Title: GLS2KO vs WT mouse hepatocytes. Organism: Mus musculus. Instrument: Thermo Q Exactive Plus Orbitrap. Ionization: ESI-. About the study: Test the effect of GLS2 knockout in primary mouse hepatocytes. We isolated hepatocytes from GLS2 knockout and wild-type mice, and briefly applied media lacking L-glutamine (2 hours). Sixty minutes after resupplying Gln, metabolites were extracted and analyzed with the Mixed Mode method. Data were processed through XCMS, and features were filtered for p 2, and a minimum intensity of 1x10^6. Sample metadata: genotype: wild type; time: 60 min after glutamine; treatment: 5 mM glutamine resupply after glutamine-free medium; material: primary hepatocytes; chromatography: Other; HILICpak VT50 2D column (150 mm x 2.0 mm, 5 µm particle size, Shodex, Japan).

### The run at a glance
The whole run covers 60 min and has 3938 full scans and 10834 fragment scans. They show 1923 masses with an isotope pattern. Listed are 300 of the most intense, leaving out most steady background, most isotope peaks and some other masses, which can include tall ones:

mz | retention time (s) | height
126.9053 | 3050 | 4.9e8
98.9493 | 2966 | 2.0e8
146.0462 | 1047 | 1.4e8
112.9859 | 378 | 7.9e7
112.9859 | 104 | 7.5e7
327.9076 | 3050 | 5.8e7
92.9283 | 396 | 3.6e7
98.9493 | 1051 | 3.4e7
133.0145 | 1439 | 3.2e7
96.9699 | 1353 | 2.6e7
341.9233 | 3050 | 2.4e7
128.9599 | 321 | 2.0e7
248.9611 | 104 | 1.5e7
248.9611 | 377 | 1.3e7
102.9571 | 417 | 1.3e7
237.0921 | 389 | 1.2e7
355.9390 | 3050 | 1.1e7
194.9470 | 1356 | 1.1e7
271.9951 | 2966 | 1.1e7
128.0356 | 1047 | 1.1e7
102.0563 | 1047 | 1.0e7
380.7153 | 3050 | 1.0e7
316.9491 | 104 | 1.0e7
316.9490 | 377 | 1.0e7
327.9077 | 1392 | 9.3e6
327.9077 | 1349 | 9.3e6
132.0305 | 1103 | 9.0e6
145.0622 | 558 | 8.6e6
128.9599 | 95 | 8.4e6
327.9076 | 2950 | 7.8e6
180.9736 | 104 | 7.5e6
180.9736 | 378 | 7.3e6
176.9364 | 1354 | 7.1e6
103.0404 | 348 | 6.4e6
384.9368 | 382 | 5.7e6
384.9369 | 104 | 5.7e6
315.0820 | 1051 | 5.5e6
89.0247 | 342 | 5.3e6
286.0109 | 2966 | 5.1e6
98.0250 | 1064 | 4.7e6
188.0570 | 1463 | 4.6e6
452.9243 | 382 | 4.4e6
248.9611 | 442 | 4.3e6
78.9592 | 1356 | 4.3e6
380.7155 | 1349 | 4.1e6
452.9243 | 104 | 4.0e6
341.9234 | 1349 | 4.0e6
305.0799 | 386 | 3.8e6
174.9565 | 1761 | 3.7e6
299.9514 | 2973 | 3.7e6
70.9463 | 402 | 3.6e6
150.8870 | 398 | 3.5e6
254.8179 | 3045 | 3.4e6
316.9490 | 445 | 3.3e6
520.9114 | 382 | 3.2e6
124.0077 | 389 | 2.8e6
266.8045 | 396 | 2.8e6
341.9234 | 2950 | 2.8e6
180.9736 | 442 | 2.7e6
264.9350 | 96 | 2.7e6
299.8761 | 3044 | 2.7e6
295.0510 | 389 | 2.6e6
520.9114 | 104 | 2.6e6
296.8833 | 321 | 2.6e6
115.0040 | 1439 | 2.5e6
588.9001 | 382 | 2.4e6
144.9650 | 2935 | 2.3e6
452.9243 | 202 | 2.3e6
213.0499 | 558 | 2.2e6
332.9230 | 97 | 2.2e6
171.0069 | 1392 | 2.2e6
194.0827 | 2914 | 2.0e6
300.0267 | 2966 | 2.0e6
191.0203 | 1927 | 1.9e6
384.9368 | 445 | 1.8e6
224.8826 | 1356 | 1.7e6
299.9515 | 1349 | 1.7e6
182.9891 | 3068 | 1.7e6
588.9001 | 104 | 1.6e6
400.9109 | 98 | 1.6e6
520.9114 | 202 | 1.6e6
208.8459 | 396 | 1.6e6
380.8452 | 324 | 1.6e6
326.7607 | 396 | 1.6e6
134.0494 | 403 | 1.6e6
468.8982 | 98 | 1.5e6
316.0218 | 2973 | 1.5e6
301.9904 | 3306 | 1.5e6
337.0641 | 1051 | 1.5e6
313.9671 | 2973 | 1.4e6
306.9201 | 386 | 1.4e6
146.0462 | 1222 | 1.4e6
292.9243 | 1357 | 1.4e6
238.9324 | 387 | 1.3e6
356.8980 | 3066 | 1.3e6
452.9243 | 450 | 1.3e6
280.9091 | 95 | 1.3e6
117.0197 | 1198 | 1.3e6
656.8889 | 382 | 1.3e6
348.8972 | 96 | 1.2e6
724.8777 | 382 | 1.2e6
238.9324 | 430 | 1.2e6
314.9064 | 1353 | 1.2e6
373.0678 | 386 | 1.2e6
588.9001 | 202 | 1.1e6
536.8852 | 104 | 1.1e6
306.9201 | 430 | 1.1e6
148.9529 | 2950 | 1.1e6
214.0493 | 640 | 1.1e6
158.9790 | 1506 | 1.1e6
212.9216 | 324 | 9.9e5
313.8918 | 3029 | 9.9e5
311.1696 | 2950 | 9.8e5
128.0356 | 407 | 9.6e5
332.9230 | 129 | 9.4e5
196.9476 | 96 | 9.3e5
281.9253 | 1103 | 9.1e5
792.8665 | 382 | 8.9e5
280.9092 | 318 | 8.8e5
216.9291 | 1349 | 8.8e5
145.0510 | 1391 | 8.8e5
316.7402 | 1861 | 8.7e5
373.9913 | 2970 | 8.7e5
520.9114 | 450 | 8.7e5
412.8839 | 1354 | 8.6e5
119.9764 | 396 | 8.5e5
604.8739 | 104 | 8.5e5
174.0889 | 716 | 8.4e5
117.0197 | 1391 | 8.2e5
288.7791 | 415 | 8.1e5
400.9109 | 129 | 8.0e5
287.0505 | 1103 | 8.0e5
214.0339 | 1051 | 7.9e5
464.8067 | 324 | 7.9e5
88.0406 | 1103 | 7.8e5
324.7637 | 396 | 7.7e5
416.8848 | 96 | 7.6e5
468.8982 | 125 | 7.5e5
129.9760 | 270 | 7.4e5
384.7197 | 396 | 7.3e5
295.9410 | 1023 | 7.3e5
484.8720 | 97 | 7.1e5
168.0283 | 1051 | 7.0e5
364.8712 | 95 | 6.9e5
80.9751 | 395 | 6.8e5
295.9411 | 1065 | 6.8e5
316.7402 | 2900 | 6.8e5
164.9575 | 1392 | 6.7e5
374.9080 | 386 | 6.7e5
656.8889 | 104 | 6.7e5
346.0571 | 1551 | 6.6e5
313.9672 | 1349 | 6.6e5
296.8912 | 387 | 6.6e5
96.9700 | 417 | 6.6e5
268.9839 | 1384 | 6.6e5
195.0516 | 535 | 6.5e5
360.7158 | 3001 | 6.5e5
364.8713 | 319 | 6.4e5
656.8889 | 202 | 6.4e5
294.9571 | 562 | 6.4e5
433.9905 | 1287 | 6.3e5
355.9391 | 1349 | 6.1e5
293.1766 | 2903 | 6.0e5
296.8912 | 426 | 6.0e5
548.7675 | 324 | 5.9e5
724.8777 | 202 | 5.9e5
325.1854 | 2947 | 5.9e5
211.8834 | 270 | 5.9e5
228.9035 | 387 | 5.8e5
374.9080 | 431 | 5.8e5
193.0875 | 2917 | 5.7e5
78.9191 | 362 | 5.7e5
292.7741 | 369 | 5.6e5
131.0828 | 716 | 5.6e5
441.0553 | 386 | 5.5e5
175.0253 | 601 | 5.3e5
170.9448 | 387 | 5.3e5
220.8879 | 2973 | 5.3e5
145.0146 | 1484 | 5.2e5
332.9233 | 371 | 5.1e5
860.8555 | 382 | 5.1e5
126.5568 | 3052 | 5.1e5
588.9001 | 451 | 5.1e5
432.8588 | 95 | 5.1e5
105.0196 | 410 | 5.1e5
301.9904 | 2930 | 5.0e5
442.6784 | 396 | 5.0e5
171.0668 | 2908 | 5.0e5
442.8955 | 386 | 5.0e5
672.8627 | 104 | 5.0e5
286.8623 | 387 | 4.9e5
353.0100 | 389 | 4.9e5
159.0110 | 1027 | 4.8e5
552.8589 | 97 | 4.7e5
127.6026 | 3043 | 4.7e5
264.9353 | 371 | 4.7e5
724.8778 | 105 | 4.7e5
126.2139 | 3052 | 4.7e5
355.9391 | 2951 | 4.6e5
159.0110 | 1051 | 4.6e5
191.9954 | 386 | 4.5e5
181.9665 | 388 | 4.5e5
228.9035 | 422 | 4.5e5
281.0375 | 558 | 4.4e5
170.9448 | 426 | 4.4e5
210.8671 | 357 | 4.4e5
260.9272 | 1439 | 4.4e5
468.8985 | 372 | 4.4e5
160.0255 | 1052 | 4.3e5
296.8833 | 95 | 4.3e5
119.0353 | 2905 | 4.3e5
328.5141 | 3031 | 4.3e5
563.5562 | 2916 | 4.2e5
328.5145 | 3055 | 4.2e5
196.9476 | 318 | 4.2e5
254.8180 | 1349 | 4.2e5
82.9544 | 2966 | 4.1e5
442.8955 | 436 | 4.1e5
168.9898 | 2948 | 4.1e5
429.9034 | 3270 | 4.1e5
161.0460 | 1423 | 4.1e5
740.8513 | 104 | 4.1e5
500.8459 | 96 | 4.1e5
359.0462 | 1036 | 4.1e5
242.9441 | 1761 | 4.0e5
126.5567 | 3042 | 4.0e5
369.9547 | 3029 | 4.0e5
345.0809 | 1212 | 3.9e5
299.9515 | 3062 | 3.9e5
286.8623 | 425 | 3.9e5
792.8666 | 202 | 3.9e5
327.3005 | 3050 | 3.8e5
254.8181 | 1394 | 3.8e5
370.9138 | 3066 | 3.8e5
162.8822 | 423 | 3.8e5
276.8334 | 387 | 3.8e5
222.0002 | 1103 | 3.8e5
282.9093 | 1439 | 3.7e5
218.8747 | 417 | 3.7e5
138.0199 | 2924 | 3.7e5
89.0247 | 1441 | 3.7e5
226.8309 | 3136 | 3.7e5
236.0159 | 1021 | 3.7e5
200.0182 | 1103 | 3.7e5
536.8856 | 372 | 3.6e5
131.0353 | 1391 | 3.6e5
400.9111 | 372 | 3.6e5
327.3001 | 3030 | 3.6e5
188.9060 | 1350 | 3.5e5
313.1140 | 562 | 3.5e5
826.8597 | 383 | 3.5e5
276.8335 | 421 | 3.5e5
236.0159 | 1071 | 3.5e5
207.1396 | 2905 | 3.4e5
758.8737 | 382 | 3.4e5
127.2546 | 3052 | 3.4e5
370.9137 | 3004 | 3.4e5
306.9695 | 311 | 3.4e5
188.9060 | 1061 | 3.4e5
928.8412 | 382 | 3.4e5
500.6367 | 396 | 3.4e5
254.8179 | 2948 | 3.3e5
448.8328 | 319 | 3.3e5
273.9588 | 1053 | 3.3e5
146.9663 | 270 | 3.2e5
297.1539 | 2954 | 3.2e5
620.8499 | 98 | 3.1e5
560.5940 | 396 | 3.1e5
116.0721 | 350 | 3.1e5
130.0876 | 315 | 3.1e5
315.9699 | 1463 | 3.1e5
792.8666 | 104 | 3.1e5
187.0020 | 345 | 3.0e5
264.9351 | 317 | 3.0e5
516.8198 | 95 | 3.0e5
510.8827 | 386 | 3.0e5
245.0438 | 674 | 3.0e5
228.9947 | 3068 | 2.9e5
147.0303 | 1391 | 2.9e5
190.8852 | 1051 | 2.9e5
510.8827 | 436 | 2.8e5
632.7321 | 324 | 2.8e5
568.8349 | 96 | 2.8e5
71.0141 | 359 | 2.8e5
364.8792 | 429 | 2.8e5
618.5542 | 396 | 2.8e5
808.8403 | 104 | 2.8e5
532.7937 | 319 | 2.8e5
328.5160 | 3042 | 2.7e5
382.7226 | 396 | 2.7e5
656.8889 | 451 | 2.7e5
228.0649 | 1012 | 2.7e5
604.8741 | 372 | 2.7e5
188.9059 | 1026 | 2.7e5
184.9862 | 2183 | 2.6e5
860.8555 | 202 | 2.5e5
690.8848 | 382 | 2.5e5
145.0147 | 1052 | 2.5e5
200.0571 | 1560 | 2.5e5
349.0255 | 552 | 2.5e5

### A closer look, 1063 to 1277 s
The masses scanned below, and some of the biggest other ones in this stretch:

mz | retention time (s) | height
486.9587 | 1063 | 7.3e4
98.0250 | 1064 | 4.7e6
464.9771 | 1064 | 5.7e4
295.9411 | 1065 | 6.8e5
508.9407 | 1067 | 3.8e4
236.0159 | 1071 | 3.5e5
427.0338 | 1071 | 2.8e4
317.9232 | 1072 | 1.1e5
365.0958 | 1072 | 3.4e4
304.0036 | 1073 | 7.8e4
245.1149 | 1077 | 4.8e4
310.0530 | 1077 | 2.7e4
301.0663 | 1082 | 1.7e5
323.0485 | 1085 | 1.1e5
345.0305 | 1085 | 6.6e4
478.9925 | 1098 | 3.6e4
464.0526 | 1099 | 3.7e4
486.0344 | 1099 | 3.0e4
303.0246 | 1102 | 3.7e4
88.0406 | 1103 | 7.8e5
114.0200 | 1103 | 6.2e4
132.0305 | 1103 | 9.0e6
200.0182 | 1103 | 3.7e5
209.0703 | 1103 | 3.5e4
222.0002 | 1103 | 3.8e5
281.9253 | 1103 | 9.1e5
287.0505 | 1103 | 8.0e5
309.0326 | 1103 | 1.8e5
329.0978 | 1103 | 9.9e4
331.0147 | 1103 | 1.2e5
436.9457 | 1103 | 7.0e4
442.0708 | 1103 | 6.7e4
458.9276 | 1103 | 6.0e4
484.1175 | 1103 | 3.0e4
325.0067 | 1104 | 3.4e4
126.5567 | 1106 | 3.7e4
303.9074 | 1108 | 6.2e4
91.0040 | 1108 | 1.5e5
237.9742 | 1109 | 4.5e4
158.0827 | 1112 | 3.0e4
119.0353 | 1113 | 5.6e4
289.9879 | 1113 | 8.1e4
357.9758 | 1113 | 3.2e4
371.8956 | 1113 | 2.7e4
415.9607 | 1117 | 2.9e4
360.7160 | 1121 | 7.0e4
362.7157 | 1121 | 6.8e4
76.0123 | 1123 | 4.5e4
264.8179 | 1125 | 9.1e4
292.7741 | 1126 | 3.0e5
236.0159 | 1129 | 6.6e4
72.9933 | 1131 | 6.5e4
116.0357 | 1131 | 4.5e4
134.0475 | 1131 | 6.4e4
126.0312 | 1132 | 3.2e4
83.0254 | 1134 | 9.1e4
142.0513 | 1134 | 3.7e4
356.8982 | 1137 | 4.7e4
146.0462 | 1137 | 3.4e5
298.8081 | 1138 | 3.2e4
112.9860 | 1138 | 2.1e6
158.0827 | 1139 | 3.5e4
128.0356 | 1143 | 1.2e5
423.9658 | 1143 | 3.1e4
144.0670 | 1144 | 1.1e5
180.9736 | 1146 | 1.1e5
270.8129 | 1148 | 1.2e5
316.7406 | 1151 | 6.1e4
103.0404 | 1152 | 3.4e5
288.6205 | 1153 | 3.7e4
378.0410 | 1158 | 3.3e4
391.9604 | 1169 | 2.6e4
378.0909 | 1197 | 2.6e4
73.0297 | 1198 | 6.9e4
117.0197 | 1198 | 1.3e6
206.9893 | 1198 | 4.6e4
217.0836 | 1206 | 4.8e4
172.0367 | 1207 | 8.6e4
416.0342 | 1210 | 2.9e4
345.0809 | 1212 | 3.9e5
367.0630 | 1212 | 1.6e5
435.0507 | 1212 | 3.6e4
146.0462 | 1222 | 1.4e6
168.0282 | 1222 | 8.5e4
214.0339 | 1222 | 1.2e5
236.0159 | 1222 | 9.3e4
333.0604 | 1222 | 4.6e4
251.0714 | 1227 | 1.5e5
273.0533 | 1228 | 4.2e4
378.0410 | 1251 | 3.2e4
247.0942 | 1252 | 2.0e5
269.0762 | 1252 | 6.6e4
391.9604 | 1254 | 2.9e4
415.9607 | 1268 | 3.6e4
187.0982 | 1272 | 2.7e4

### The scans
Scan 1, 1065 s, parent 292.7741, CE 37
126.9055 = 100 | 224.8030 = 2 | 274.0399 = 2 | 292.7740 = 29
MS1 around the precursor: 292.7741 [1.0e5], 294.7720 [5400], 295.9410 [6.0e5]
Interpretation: Likely inorganic or metal-containing ion.

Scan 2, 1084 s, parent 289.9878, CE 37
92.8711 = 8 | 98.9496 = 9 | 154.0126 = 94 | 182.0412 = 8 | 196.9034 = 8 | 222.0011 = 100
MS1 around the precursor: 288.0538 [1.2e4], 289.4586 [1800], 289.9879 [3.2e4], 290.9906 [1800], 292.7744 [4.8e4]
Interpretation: Likely salt cluster ion: C6H3NO4F6Na-. This scan alone may not settle the call.

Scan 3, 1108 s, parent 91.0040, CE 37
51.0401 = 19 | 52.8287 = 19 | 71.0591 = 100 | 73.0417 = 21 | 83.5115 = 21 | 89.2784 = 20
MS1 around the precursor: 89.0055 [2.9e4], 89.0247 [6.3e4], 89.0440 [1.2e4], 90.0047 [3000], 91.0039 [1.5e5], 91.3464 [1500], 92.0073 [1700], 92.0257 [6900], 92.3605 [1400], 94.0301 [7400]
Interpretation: Best ion formula, uncertain: C2H3O4-. Some main peaks are unassigned, so the spectrum may be mixed.

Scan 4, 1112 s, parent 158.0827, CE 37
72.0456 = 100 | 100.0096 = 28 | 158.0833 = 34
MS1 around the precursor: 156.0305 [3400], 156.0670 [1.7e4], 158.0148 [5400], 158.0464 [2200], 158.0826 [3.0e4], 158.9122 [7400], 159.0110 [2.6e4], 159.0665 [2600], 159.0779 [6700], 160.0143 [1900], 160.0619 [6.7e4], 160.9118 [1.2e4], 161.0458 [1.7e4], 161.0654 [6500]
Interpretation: C7H12NO3-; most likely C7H13NO3 as [M-H]-. No structure assigned.
Peak formulas, by exact mass: m/z 72.0456 C3H6NO- loss of C4H6O2 | m/z 158.0833 precursor

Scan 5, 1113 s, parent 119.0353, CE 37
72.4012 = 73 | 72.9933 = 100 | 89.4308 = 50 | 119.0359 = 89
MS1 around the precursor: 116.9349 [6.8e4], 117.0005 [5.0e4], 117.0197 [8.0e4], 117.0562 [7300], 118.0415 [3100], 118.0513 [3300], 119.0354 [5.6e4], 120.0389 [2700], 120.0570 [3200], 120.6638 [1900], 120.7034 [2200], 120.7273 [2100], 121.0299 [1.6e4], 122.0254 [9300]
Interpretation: The ion is C4H7O4-. This scan alone may not settle the call.

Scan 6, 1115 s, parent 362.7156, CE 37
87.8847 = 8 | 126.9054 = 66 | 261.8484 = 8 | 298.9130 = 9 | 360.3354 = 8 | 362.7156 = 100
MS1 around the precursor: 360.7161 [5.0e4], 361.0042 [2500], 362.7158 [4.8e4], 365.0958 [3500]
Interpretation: Likely inorganic or metal-containing ion.

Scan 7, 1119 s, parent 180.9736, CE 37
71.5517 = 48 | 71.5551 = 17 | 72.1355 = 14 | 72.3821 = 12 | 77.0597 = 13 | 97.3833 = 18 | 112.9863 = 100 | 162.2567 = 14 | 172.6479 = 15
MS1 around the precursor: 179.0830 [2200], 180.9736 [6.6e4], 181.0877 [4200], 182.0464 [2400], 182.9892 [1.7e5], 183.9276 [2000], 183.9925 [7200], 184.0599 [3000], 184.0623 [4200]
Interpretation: Best ion formula, uncertain: C3HF3NaO4-. This ion alone may not settle the call. Some main peaks are unassigned, so the spectrum may be mixed.

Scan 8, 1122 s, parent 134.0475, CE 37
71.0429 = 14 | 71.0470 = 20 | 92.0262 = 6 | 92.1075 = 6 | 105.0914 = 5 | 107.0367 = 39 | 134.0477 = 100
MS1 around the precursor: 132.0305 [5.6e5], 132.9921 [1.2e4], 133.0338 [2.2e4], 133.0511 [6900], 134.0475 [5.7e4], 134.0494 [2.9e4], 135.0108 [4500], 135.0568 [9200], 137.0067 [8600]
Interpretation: The ion is C5H4N5-.

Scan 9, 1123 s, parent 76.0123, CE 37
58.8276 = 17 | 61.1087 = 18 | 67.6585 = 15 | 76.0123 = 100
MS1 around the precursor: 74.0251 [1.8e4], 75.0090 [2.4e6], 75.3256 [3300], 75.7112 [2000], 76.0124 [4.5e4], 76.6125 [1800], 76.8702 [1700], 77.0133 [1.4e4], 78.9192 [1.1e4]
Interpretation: The ion is C2H3O3-. The selected precursor is its M+1 isotope peak.

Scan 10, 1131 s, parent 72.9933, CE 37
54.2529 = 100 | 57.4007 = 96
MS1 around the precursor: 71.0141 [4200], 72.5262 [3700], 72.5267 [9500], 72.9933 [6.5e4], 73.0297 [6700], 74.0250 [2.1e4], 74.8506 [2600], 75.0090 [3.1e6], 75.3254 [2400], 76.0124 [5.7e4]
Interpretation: Best ion formula, uncertain: C2HO3-. Possibly formed in the source. Some main peaks are unassigned, so the spectrum may be mixed.

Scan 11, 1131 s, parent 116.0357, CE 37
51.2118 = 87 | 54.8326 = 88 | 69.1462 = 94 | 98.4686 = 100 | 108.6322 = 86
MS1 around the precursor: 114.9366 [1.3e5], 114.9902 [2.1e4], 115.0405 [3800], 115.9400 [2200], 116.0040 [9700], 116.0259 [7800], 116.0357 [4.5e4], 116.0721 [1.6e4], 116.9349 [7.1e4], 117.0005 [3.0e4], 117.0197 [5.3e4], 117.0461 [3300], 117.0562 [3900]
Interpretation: Best ion formula, uncertain: C4H6NO3-. This scan alone may not settle the call. Some main peaks are unassigned, so the spectrum may be mixed.

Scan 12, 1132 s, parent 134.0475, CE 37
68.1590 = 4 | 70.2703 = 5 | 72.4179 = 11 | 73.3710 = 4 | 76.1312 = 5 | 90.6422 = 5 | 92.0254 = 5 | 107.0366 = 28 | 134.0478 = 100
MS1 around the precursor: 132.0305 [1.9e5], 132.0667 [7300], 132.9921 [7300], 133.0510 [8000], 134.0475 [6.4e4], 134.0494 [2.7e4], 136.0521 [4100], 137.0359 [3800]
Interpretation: The ion is C5H4N5-.
Peak formulas, by exact mass: m/z 92.0254 C4H2N3- loss of CH2N2 | m/z 107.0366 C4H3N4- loss of HCN | m/z 134.0478 precursor

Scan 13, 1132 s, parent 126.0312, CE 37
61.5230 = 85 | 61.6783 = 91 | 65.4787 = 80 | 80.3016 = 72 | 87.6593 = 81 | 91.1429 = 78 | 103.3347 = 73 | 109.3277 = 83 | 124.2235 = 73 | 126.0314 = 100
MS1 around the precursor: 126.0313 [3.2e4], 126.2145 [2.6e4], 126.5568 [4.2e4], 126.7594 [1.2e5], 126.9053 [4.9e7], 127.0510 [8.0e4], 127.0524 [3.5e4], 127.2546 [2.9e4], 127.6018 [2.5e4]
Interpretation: Best ion formula, uncertain: C4H4N3O2-. This ion alone may not settle the call. Some main peaks are unassigned, so the spectrum may be mixed. The spectrum may be mixed.

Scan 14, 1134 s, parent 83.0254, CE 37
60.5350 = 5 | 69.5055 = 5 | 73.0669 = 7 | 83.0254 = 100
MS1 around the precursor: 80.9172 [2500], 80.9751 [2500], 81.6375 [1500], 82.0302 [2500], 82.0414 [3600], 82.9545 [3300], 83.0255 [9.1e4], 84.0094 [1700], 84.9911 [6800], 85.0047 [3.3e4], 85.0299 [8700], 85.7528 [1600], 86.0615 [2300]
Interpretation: Best ion formula, uncertain: C3H3N2O-. This scan alone may not settle the call.

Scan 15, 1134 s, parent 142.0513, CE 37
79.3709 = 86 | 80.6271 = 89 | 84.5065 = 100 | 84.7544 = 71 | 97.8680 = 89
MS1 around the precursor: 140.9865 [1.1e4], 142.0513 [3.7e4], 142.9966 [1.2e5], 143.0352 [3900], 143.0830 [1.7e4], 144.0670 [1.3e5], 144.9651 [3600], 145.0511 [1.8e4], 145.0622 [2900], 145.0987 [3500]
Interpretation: The ion is C6H8NO3-. This scan alone may not settle the call. Some main peaks are unassigned, so the spectrum may be mixed.

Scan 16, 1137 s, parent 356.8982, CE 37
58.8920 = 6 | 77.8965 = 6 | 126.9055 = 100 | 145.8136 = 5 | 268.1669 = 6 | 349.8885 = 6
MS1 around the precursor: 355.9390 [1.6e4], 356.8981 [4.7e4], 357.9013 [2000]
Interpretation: Likely inorganic or metal-containing ion.

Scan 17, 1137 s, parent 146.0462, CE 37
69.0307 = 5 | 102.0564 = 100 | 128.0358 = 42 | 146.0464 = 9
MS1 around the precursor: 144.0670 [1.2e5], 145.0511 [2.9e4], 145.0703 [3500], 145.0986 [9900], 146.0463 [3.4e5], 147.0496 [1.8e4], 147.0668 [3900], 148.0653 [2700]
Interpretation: [M-H]- of C5H9NO4; a weak lead is glutamic acid, NC(CCC(=O)O)C(=O)O or something close to it.
Structure candidates for C5H9NO4 [M-H]-, most likely first: glutamic acid, NC(CCC(=O)O)C(=O)O (0.48) | threo-beta-Methylaspartic acid, CC(C(=O)O)C(N)C(=O)O (0.15) | 3-Aminopentanedioic acid, NC(CC(=O)O)CC(=O)O (0.06) | something else (0.31)
Peak formulas, by exact mass: m/z 102.0564 C4H8NO2- loss of CO2 | m/z 128.0358 C5H6NO3- loss of H2O | m/z 146.0464 precursor

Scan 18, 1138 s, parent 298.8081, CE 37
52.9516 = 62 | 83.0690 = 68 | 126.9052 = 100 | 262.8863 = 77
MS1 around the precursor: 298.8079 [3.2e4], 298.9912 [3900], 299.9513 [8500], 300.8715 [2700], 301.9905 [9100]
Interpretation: Likely inorganic or metal-containing ion.

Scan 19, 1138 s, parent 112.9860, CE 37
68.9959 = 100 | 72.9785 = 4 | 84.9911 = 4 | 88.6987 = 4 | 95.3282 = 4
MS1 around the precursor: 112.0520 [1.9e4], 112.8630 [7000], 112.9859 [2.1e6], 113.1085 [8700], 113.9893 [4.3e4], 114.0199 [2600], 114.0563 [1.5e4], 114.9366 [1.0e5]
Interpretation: The ion is C2F3O2-. Possibly formed in the source.
Peak formulas, by exact mass: m/z 68.9959 CF3- loss of CO2 | m/z 84.9911 CF3O- loss of CO

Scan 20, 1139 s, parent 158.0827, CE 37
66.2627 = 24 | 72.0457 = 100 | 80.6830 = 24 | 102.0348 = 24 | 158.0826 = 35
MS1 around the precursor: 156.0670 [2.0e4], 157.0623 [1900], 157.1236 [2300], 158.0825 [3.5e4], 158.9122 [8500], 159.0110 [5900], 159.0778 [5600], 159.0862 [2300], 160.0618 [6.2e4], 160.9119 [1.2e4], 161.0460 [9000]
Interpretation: C7H12NO3-; most likely C7H13NO3 as [M-H]-. No structure assigned. This scan alone may not settle the call.
Peak formulas, by exact mass: m/z 72.0457 C3H6NO- loss of C4H6O2 | m/z 158.0826 precursor

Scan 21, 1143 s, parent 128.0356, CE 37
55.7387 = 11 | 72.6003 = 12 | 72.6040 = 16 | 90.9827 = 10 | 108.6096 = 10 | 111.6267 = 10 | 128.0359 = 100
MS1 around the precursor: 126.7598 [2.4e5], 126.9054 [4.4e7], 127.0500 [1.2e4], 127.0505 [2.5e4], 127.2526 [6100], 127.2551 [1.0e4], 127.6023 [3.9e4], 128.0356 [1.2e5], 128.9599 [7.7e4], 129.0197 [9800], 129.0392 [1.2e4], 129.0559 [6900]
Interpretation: Best ion formula, uncertain: C5H6NO3-. This ion alone may not settle the call.

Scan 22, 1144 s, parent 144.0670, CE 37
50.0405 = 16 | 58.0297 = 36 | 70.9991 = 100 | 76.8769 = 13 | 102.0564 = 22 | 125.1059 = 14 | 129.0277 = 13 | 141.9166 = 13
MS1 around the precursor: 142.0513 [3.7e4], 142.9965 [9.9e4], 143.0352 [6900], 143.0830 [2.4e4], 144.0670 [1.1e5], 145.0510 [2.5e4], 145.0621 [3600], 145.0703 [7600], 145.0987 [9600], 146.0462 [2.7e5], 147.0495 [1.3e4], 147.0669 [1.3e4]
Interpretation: C6H10NO3-; most likely C6H11NO3 as [M-H]-. No structure assigned. Some main peaks are unassigned, so the spectrum may be mixed.

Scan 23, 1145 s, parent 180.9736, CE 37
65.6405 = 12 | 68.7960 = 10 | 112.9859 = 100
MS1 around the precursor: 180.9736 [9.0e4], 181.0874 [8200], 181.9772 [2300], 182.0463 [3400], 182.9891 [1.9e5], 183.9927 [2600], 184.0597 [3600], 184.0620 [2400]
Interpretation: C3HF3NaO4-; most likely C2HF3O2 as [M-H+HCOONa]-. No structure assigned. This ion alone may not settle the call.
Peak formulas, by exact mass: m/z 112.9859 C2F3O2- loss of CHNaO2

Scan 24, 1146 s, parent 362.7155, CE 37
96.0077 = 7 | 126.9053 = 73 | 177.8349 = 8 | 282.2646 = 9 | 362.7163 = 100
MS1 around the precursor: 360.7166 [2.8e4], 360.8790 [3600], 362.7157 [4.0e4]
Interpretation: Likely inorganic or metal-containing ion.

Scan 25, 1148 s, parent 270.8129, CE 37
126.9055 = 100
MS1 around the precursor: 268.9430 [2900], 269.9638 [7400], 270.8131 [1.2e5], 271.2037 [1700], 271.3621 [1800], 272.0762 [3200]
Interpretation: Likely inorganic or metal-containing ion.

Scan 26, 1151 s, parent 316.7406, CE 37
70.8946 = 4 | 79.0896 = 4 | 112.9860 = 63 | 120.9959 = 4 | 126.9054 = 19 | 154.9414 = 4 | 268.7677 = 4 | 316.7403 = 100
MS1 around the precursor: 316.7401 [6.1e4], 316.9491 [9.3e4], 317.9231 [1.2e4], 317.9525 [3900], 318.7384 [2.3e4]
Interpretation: Likely inorganic or metal-containing ion. The spectrum may be mixed.

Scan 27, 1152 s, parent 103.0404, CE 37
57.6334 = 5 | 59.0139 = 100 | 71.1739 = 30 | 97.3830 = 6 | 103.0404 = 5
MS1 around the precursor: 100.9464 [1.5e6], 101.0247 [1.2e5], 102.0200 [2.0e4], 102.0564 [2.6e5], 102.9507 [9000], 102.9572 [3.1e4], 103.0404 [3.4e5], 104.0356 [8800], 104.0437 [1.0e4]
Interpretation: The ion is C4H7O3-. This scan alone may not settle the call.
Peak formulas, by exact mass: m/z 59.0139 C2H3O2- loss of C2H4O | m/z 103.0404 precursor

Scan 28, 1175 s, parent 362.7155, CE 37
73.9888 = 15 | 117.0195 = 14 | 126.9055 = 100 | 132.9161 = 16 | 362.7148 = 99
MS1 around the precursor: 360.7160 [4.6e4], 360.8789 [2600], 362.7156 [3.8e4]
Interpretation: Likely inorganic or metal-containing ion.

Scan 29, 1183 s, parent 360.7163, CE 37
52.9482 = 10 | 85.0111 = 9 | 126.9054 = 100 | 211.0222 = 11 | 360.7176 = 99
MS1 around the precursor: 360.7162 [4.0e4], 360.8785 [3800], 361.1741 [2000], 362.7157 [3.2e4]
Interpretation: Likely inorganic or metal-containing ion.

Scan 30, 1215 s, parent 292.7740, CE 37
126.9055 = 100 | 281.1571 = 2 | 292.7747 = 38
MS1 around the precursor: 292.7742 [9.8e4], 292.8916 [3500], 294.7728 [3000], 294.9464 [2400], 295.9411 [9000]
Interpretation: Likely inorganic or metal-containing ion.

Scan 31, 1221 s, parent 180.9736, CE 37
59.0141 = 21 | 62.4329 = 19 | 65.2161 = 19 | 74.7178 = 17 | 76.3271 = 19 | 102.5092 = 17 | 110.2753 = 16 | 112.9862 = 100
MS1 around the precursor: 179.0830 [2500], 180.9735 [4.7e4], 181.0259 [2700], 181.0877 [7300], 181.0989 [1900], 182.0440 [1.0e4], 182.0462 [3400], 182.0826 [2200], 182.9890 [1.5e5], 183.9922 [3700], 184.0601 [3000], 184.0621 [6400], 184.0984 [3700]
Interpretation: Likely salt cluster ion: C3H3O6Na2-.

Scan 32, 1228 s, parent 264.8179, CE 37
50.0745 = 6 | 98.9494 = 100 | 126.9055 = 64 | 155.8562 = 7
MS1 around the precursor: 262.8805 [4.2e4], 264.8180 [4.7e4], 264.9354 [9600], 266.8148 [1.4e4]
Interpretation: Likely inorganic or metal-containing ion.

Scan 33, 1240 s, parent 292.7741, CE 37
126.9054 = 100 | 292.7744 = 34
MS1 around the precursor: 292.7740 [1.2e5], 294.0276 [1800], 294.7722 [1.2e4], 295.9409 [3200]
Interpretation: Likely inorganic or metal-containing ion.

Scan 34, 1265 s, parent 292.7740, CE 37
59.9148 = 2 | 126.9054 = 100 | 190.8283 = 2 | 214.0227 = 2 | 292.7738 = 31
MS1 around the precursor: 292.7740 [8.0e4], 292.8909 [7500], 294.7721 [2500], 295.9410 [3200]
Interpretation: Likely inorganic or metal-containing ion.

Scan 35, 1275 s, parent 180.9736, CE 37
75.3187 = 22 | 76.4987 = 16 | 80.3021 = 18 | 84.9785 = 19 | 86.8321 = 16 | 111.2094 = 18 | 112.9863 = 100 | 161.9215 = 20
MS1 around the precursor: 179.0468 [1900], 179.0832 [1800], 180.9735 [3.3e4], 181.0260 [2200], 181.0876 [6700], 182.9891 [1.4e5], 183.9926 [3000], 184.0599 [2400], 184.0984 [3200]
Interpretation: Best ion formula, uncertain: C3HF3NaO4-. This ion alone may not settle the call. Some main peaks are unassigned, so the spectrum may be mixed.

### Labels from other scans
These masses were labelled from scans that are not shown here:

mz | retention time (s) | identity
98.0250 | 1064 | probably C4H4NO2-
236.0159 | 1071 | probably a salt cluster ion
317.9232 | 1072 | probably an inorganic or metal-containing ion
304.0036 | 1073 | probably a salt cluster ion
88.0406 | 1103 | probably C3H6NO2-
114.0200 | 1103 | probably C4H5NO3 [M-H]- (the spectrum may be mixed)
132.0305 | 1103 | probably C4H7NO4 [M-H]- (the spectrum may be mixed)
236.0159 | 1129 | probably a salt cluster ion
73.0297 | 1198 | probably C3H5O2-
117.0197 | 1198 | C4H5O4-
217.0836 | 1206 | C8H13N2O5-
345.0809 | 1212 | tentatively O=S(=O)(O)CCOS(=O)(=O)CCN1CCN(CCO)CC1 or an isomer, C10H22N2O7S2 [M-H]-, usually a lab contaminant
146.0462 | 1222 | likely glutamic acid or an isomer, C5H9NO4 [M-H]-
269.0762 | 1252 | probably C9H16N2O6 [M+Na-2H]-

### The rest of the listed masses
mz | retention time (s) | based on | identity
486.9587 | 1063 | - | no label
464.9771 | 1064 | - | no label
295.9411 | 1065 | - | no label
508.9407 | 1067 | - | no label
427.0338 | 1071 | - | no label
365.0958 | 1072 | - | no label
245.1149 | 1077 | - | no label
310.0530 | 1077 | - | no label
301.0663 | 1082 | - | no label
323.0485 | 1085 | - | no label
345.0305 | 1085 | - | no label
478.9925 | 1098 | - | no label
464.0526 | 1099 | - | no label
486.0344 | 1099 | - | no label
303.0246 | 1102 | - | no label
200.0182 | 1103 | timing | probably [M-H+HCOONa]- of the molecule that gives 132.0305 (C4H7NO4)
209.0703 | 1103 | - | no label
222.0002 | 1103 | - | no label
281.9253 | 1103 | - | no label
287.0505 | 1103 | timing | probably [2M+Na-2H]- of the molecule that gives 132.0305 (C4H7NO4)
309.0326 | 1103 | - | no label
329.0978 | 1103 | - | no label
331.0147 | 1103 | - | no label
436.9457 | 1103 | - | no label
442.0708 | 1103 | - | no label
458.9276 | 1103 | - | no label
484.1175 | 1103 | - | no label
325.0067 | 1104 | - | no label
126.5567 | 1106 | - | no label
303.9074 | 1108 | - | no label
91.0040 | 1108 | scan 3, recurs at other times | tentatively C2H3O4- (the spectrum may be mixed) (perhaps background, or a peak's tail)
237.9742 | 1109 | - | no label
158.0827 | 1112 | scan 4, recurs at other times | probably C7H13NO3 [M-H]- (perhaps background, or a peak's tail)
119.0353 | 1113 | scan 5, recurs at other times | probably C4H7O4- (perhaps background, or a peak's tail)
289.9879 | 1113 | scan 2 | probably a salt cluster ion
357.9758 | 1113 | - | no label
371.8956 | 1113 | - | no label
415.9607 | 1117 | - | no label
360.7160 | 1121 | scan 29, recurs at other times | probably an inorganic or metal-containing ion (perhaps background, or a peak's tail)
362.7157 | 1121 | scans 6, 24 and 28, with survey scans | probably an isotope peak of 360.7160
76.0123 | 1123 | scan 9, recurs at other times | perhaps an isotope peak of C2H3O3- (perhaps background, or a peak's tail)
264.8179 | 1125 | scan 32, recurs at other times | probably an inorganic or metal-containing ion (perhaps background, or a peak's tail)
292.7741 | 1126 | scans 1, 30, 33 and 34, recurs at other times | probably an inorganic or metal-containing ion (perhaps background, or a peak's tail)
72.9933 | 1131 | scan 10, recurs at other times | tentatively C2HO3- (the spectrum may be mixed) (perhaps background, or a peak's tail)
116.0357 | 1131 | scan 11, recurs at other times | tentatively C4H6NO3- (the spectrum may be mixed) (perhaps background, or a peak's tail)
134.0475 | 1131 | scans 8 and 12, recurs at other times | probably C5H4N5- (perhaps background, or a peak's tail)
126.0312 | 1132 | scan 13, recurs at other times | tentatively C4H4N3O2- (the spectrum may be mixed) (perhaps background, or a peak's tail)
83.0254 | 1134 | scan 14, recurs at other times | tentatively C3H3N2O- (perhaps background, or a peak's tail)
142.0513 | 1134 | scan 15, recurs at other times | probably C6H8NO3- (the spectrum may be mixed) (perhaps background, or a peak's tail)
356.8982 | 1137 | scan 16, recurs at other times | probably an inorganic or metal-containing ion (perhaps background, or a peak's tail)
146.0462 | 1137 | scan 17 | tentatively glutamic acid or an isomer, C5H9NO4 [M-H]-
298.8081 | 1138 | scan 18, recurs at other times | probably an inorganic or metal-containing ion (perhaps background, or a peak's tail)
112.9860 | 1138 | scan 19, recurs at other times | C2F3O2- (perhaps background, or a peak's tail)
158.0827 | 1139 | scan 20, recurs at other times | probably C7H13NO3 [M-H]- (perhaps background, or a peak's tail)
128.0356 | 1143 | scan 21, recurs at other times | tentatively C5H6NO3- (perhaps background, or a peak's tail)
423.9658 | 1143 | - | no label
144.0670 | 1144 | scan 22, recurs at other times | probably C6H11NO3 [M-H]- (the spectrum may be mixed) (perhaps background, or a peak's tail)
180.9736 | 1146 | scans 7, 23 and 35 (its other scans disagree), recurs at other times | probably C2HF3O2 [M-H+HCOONa]- (perhaps background, or a peak's tail)
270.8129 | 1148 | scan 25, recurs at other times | probably an inorganic or metal-containing ion (perhaps background, or a peak's tail)
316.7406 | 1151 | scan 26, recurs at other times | probably an inorganic or metal-containing ion (perhaps background, or a peak's tail)
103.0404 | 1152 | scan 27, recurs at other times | probably C4H7O3- (perhaps background, or a peak's tail)
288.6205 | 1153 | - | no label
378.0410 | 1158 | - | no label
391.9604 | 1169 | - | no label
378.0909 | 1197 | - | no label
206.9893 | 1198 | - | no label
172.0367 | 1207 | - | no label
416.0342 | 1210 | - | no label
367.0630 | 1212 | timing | probably [M+Na-2H]- of the molecule that gives 345.0809 (tentatively O=S(=O)(O)CCOS(=O)(=O)CCN1CCN(CCO)CC1 or an isomer), usually a lab contaminant
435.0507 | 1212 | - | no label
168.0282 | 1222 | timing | probably [M+Na-2H]- of the molecule that gives 146.0462 (likely glutamic acid or an isomer)
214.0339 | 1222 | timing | probably [M-H+HCOONa]- of the molecule that gives 146.0462 (likely glutamic acid or an isomer)
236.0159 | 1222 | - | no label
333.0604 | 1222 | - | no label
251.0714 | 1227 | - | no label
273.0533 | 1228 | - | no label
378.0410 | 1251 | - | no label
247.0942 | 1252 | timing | probably [M-H]- of the molecule that gives 269.0762 (C9H16N2O6)
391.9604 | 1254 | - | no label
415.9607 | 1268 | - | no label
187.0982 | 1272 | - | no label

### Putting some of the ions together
- At 1103 s, 3 masses probably come from one molecule, C4H7NO4: 132.0305 [M-H]-, 200.0182 [M-H+HCOONa]- and 287.0505 [2M+Na-2H]-.
- At 1212 s, 2 masses probably come from one molecule, tentatively O=S(=O)(O)CCOS(=O)(=O)CCN1CCN(CCO)CC1 or an isomer (C10H22N2O7S2), usually a lab contaminant: 345.0809 [M-H]- and 367.0630 [M+Na-2H]-.
- At 1222 s, 3 masses probably come from one molecule, likely glutamic acid or an isomer (C5H9NO4): 146.0462 [M-H]-, 168.0282 [M+Na-2H]- and 214.0339 [M-H+HCOONa]-.
- At 1252 s, 2 masses probably come from one molecule, C9H16N2O6: 269.0762 [M+Na-2H]- and 247.0942 [M-H]-.